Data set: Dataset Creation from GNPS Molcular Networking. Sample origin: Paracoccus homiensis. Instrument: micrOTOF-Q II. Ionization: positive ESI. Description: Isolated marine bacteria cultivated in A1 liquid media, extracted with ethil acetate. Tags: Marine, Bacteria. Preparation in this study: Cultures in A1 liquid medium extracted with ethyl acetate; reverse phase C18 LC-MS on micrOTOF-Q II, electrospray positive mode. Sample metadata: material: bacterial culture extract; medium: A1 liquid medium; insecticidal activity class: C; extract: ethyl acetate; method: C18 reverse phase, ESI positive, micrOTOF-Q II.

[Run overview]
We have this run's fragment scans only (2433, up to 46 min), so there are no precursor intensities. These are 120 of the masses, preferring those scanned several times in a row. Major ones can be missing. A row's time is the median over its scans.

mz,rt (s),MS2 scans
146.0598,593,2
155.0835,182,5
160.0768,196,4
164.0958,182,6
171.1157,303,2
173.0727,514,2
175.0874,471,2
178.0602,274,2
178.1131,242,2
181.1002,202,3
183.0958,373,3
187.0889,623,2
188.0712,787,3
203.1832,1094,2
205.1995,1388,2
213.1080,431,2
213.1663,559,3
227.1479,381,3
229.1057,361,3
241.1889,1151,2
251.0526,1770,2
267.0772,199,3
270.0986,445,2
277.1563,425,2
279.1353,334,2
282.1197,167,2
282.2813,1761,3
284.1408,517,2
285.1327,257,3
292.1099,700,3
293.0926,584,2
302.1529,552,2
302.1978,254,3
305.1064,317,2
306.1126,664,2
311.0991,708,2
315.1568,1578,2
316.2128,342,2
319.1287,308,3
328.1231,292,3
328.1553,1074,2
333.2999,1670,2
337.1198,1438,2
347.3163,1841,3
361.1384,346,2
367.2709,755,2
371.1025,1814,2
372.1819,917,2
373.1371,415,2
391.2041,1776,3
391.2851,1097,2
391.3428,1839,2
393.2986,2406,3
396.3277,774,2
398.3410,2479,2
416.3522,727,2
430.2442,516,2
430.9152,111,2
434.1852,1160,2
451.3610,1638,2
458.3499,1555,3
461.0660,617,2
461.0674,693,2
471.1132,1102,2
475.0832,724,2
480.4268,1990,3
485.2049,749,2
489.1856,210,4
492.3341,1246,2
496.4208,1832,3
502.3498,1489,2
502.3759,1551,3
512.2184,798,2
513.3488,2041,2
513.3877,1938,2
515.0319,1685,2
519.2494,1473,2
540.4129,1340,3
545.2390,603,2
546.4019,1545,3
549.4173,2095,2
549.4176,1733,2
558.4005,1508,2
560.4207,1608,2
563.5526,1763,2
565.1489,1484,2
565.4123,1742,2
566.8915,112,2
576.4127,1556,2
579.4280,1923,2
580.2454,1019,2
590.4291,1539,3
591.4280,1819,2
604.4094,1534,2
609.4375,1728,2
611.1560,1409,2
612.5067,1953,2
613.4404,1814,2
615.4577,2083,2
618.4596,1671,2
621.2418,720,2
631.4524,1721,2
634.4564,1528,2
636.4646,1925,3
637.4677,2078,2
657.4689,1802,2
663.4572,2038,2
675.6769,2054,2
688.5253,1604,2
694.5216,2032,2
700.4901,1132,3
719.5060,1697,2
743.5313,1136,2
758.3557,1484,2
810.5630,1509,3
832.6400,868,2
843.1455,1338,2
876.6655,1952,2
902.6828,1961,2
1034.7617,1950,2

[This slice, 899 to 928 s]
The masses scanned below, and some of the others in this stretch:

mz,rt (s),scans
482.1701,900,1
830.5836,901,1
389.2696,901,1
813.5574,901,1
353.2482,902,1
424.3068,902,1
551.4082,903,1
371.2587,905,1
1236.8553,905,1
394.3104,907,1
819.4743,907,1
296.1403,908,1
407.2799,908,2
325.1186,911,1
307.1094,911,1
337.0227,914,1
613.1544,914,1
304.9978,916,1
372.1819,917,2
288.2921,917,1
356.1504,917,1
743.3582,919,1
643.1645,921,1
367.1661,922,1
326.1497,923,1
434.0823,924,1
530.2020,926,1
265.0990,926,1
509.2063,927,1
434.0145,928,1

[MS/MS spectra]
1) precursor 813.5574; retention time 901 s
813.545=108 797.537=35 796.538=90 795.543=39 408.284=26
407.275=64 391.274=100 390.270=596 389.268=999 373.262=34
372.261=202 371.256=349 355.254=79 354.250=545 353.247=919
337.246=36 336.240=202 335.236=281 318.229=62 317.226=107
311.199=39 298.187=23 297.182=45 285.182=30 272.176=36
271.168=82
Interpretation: Ion formula C48H77O10+; adduct and structure open. Likely class: Steroids and steroid derivatives.
Assigned peaks: 271.168 = C18H23O2+; 297.182 = C20H25O2+; 317.226 = C24H29+; 335.236 = C24H31O+; 353.247 = C24H33O2+; 371.256 = C24H35O3+; 389.268 = C24H37O4+; 407.275 = C24H39O5+; 813.545 = precursor

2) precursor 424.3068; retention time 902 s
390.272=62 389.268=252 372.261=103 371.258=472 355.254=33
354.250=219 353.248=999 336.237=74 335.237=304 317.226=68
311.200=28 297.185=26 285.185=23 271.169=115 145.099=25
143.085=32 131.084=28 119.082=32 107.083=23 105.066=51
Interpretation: Tentatively 7-Ketodeoxycholic acid, CC(CCC(=O)O)C1CCC2C3C(=O)CC4CC(O)CCC4(C)C3CC(O)C12C (C24H38O5, [M+NH4]+).
Assigned peaks: 335.237 = C24H31O+; 353.248 = C24H33O2+; 371.258 = C24H35O3+ loss of 2 H2O + NH3; 389.268 = C24H37O4+ loss of H2O + NH3
Possible structures for C24H38O5 [M+NH4]+ (probability): 7-Ketodeoxycholic acid, CC(CCC(=O)O)C1CCC2C3C(=O)CC4CC(O)CCC4(C)C3CC(O)C12C: 63%; something else: 37%

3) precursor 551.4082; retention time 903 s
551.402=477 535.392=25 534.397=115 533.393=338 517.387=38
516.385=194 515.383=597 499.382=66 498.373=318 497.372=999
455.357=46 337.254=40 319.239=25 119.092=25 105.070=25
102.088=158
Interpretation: Ion C31H55N2O6+, likely [M+H]+ of C31H54N2O6; structure open. Likely class: Steroids and steroid derivatives.
Assigned peaks: 497.372 = C31H49N2O3+ loss of 3 H2O; 515.383 = C31H51N2O4+ loss of 2 H2O; 533.393 = C31H53N2O5+ loss of H2O; 551.402 = precursor
Possible structures for C31H54N2O6 [M+H]+ (probability): Murecholamide, CC(=O)N(O)CCCCCNC(=O)CCC(C)C1CCC2C3C(O)CC4CC(O)CCC4(C)C3CC(O)C12C: 49%; something else: 51%

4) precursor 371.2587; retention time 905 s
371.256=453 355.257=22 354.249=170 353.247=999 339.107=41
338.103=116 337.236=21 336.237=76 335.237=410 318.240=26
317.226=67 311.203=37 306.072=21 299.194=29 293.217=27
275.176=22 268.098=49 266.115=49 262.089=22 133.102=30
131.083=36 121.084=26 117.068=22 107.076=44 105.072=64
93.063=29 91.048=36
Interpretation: Appears at about the same time as scan 2, and together they fit one molecule, C24H38O5, as [M+NH4]+ there and [M+H-2H2O]+ here. That would make the ion C24H35O3+.
Assigned peaks: 317.226 = C24H29+ loss of 3 H2O; 335.237 = C24H31O+ loss of 2 H2O; 353.247 = C24H33O2+ loss of H2O; 371.256 = precursor

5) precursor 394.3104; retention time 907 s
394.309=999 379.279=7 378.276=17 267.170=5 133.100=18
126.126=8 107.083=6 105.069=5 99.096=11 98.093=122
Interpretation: Ion C27H40NO+, likely [M+H]+ of C27H39NO; structure open.

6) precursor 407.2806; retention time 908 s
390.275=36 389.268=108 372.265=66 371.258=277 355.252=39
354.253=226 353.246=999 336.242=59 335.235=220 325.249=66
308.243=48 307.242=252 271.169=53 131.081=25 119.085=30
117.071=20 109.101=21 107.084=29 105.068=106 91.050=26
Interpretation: Tentatively 3-alpha-7-beta-12-keto, CC(CCC(=O)O)C1CCC2C3C(O)CC4CC(O)CCC4(C)C3CC(=O)C12C (C24H38O5, [M+H]+). Likely class: Steroids and steroid derivatives.
Assigned peaks: 307.242 = C23H31+; 335.235 = C24H31O+; 353.246 = C24H33O2+ loss of 3 H2O; 354.253 = C24H34O2+•; 371.258 = C24H35O3+ loss of 2 H2O; 389.268 = C24H37O4+ loss of H2O
Possible structures for C24H38O5 [M+H]+ (probability): 3-alpha-7-beta-12-keto, CC(CCC(=O)O)C1CCC2C3C(O)CC4CC(O)CCC4(C)C3CC(=O)C12C: 63%; 3alpha,12beta-Dihydroxy-11-oxo-5beta-cholan-24-oic Acid, CC(CCC(=O)O)C1CCC2C3CCC4CC(O)CCC4(C)C3C(=O)C(O)C12C: 4%; 3alpha,9alpha-Dihydroxy-11-oxo-5beta-cholan-24-oic Acid, CC(CCC(=O)O)C1CCC2C3CCC4CC(O)CCC4(C)C3(O)C(=O)CC12C: 3%; CC(CCC(=O)O)C1CCC2C3C(O)C(=O)C4CC(O)CCC4(C)C3CCC12C: 3%; something else: 27%

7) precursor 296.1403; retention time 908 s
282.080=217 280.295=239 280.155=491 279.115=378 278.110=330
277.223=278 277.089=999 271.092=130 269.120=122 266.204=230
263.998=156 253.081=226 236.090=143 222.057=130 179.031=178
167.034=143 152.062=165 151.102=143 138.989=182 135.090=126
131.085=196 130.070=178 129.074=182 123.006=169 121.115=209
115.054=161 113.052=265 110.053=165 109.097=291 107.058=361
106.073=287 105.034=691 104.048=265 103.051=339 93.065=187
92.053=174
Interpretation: Ion C17H18N3O2+, likely [M+H]+ of C17H17N3O2; structure open. Some main peaks are unassigned, so the spectrum may be mixed.

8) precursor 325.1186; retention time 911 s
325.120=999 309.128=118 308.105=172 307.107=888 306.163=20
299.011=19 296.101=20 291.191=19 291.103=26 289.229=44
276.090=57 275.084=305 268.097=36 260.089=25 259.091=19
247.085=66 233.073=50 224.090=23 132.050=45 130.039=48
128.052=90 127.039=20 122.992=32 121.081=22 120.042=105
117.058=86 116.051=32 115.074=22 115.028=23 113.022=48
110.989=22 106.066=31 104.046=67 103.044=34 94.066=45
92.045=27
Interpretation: Neutral losses: H2O to 307.107. By mass alone: 94.066 C6H8N+.

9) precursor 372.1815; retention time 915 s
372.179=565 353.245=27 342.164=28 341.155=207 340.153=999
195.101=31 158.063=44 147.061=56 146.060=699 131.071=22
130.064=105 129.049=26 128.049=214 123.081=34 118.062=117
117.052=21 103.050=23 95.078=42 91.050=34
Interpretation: Ion C21H26NO5+, likely [M+H]+ of C21H25NO5; structure open.
Assigned peaks: 128.049 = C9H6N+; 130.064 = C9H8N+; 146.060 = C9H8NO+; 340.153 = C20H22NO4+ loss of CH4O; 372.179 = precursor

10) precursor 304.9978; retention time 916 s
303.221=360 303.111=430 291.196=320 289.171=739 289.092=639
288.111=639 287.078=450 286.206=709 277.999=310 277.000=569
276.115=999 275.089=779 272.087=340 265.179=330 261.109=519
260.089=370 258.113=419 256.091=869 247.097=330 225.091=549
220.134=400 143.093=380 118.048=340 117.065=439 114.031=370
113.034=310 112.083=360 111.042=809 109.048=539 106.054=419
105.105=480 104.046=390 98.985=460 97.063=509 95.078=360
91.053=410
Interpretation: Neutral losses: CO to 277.000.

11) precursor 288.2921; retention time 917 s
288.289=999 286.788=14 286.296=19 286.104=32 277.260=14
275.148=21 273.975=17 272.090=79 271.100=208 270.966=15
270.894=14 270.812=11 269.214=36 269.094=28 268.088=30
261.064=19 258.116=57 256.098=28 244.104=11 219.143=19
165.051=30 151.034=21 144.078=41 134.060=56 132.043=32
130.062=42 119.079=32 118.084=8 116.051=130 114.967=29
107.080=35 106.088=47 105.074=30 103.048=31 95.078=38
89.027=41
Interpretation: Ion formula probably C17H38NO2+. This scan alone may not settle the call.

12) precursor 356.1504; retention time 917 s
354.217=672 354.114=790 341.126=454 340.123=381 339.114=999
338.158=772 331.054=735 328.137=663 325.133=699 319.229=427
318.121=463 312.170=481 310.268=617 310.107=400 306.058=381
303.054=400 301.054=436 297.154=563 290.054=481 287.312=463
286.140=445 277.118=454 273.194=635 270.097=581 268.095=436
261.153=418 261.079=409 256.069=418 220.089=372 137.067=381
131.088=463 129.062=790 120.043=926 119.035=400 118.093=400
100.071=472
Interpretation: Ion formula probably C20H22NO5+. Some main peaks are unassigned, so the spectrum may be mixed.

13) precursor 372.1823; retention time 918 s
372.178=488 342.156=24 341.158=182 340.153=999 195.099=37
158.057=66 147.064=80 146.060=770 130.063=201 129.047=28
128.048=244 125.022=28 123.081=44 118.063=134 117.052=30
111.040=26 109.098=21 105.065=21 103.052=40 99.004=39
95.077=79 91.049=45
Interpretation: Ion C21H26NO5+, likely [M+H]+ of C21H25NO5; structure open.
Assigned peaks: 123.081 = C8H11O+; 128.048 = C9H6N+; 340.153 = C20H22NO4+ loss of CH4O

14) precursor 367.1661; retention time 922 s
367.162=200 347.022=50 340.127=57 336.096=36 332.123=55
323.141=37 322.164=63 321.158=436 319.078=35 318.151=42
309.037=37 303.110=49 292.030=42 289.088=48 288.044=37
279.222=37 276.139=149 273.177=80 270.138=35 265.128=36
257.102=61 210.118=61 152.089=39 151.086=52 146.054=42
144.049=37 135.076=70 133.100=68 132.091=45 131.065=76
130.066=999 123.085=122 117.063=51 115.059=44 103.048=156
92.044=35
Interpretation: Neutral losses: CH2O2 to 321.158. By mass alone: 133.100 C10H13+.

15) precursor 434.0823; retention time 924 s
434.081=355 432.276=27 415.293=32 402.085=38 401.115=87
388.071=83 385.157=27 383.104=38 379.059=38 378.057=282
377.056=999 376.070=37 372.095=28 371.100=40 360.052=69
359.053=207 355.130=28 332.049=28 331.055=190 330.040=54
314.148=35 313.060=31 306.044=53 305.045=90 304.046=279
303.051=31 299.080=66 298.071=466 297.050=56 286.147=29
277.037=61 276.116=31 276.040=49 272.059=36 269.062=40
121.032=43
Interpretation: Tentative formulas, best first: C22H16N3O5S+, score 0.11.

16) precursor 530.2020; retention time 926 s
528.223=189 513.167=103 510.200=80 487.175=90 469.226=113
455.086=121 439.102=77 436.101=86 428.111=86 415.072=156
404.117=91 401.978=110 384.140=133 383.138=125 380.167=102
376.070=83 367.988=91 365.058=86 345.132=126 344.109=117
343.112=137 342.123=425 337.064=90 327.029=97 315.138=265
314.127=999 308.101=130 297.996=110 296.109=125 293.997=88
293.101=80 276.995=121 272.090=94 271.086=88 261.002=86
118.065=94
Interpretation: Neutral losses: C6H10O4 to 384.140. By mass alone: 118.065 C8H8N+.

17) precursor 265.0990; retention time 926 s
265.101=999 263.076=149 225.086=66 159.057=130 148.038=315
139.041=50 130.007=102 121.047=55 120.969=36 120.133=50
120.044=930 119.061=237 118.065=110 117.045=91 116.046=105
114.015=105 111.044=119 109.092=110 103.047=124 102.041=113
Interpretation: By mass alone: 118.065 C8H8N+, 111.044 C6H7O2+. Tentative formulas, best first: C13H14FN2O3+, score 0.13.

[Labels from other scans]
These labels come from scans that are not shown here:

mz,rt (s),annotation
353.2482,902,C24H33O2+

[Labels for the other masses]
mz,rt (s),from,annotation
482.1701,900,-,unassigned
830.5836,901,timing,probably [2M+NH4]+ of the molecule that gives 424.3068 (tentatively 7-Ketodeoxycholic acid)
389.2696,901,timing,probably [M+H-H2O]+ of the molecule that gives 424.3068 (tentatively 7-Ketodeoxycholic acid)
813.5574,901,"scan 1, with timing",probably [2M+H]+ of the molecule that gives 424.3068 (tentatively 7-Ketodeoxycholic acid)
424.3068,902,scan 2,"tentatively 7-Ketodeoxycholic acid, C24H38O5 [M+NH4]+"
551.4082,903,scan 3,probably C31H54N2O6 [M+H]+
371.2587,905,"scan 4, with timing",probably [M+H-2H2O]+ of the molecule that gives 407.2799 (tentatively 3-alpha-7-beta-12-keto)
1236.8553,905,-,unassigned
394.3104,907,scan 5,probably C27H39NO [M+H]+
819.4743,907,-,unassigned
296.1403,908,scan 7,probably C17H17N3O2 [M+H]+ (the spectrum may be mixed)
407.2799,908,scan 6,"tentatively 3-alpha-7-beta-12-keto, C24H38O5 [M+H]+"
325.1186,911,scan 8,unassigned
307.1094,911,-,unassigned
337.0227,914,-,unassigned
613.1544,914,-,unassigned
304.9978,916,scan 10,unassigned
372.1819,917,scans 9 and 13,probably C21H25NO5 [M+H]+
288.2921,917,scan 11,tentatively C17H38NO2+
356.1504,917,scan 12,tentatively C20H22NO5+ (the spectrum may be mixed)
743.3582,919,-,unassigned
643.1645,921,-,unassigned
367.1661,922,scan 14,unassigned
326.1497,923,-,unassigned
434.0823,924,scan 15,unassigned
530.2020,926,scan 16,unassigned
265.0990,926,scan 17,unassigned
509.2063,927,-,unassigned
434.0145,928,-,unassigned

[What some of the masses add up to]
- At 902 s, 4 masses probably come from one molecule, tentatively 7-Ketodeoxycholic acid (C24H38O5): 424.3068 [M+NH4]+, 389.2696 [M+H-H2O]+, 813.5574 [2M+H]+ and 830.5836 [2M+NH4]+.
- At 908 s, 2 masses probably come from one molecule, tentatively 3-alpha-7-beta-12-keto (C24H38O5): 407.2799 [M+H]+ and 371.2587 [M+H-2H2O]+.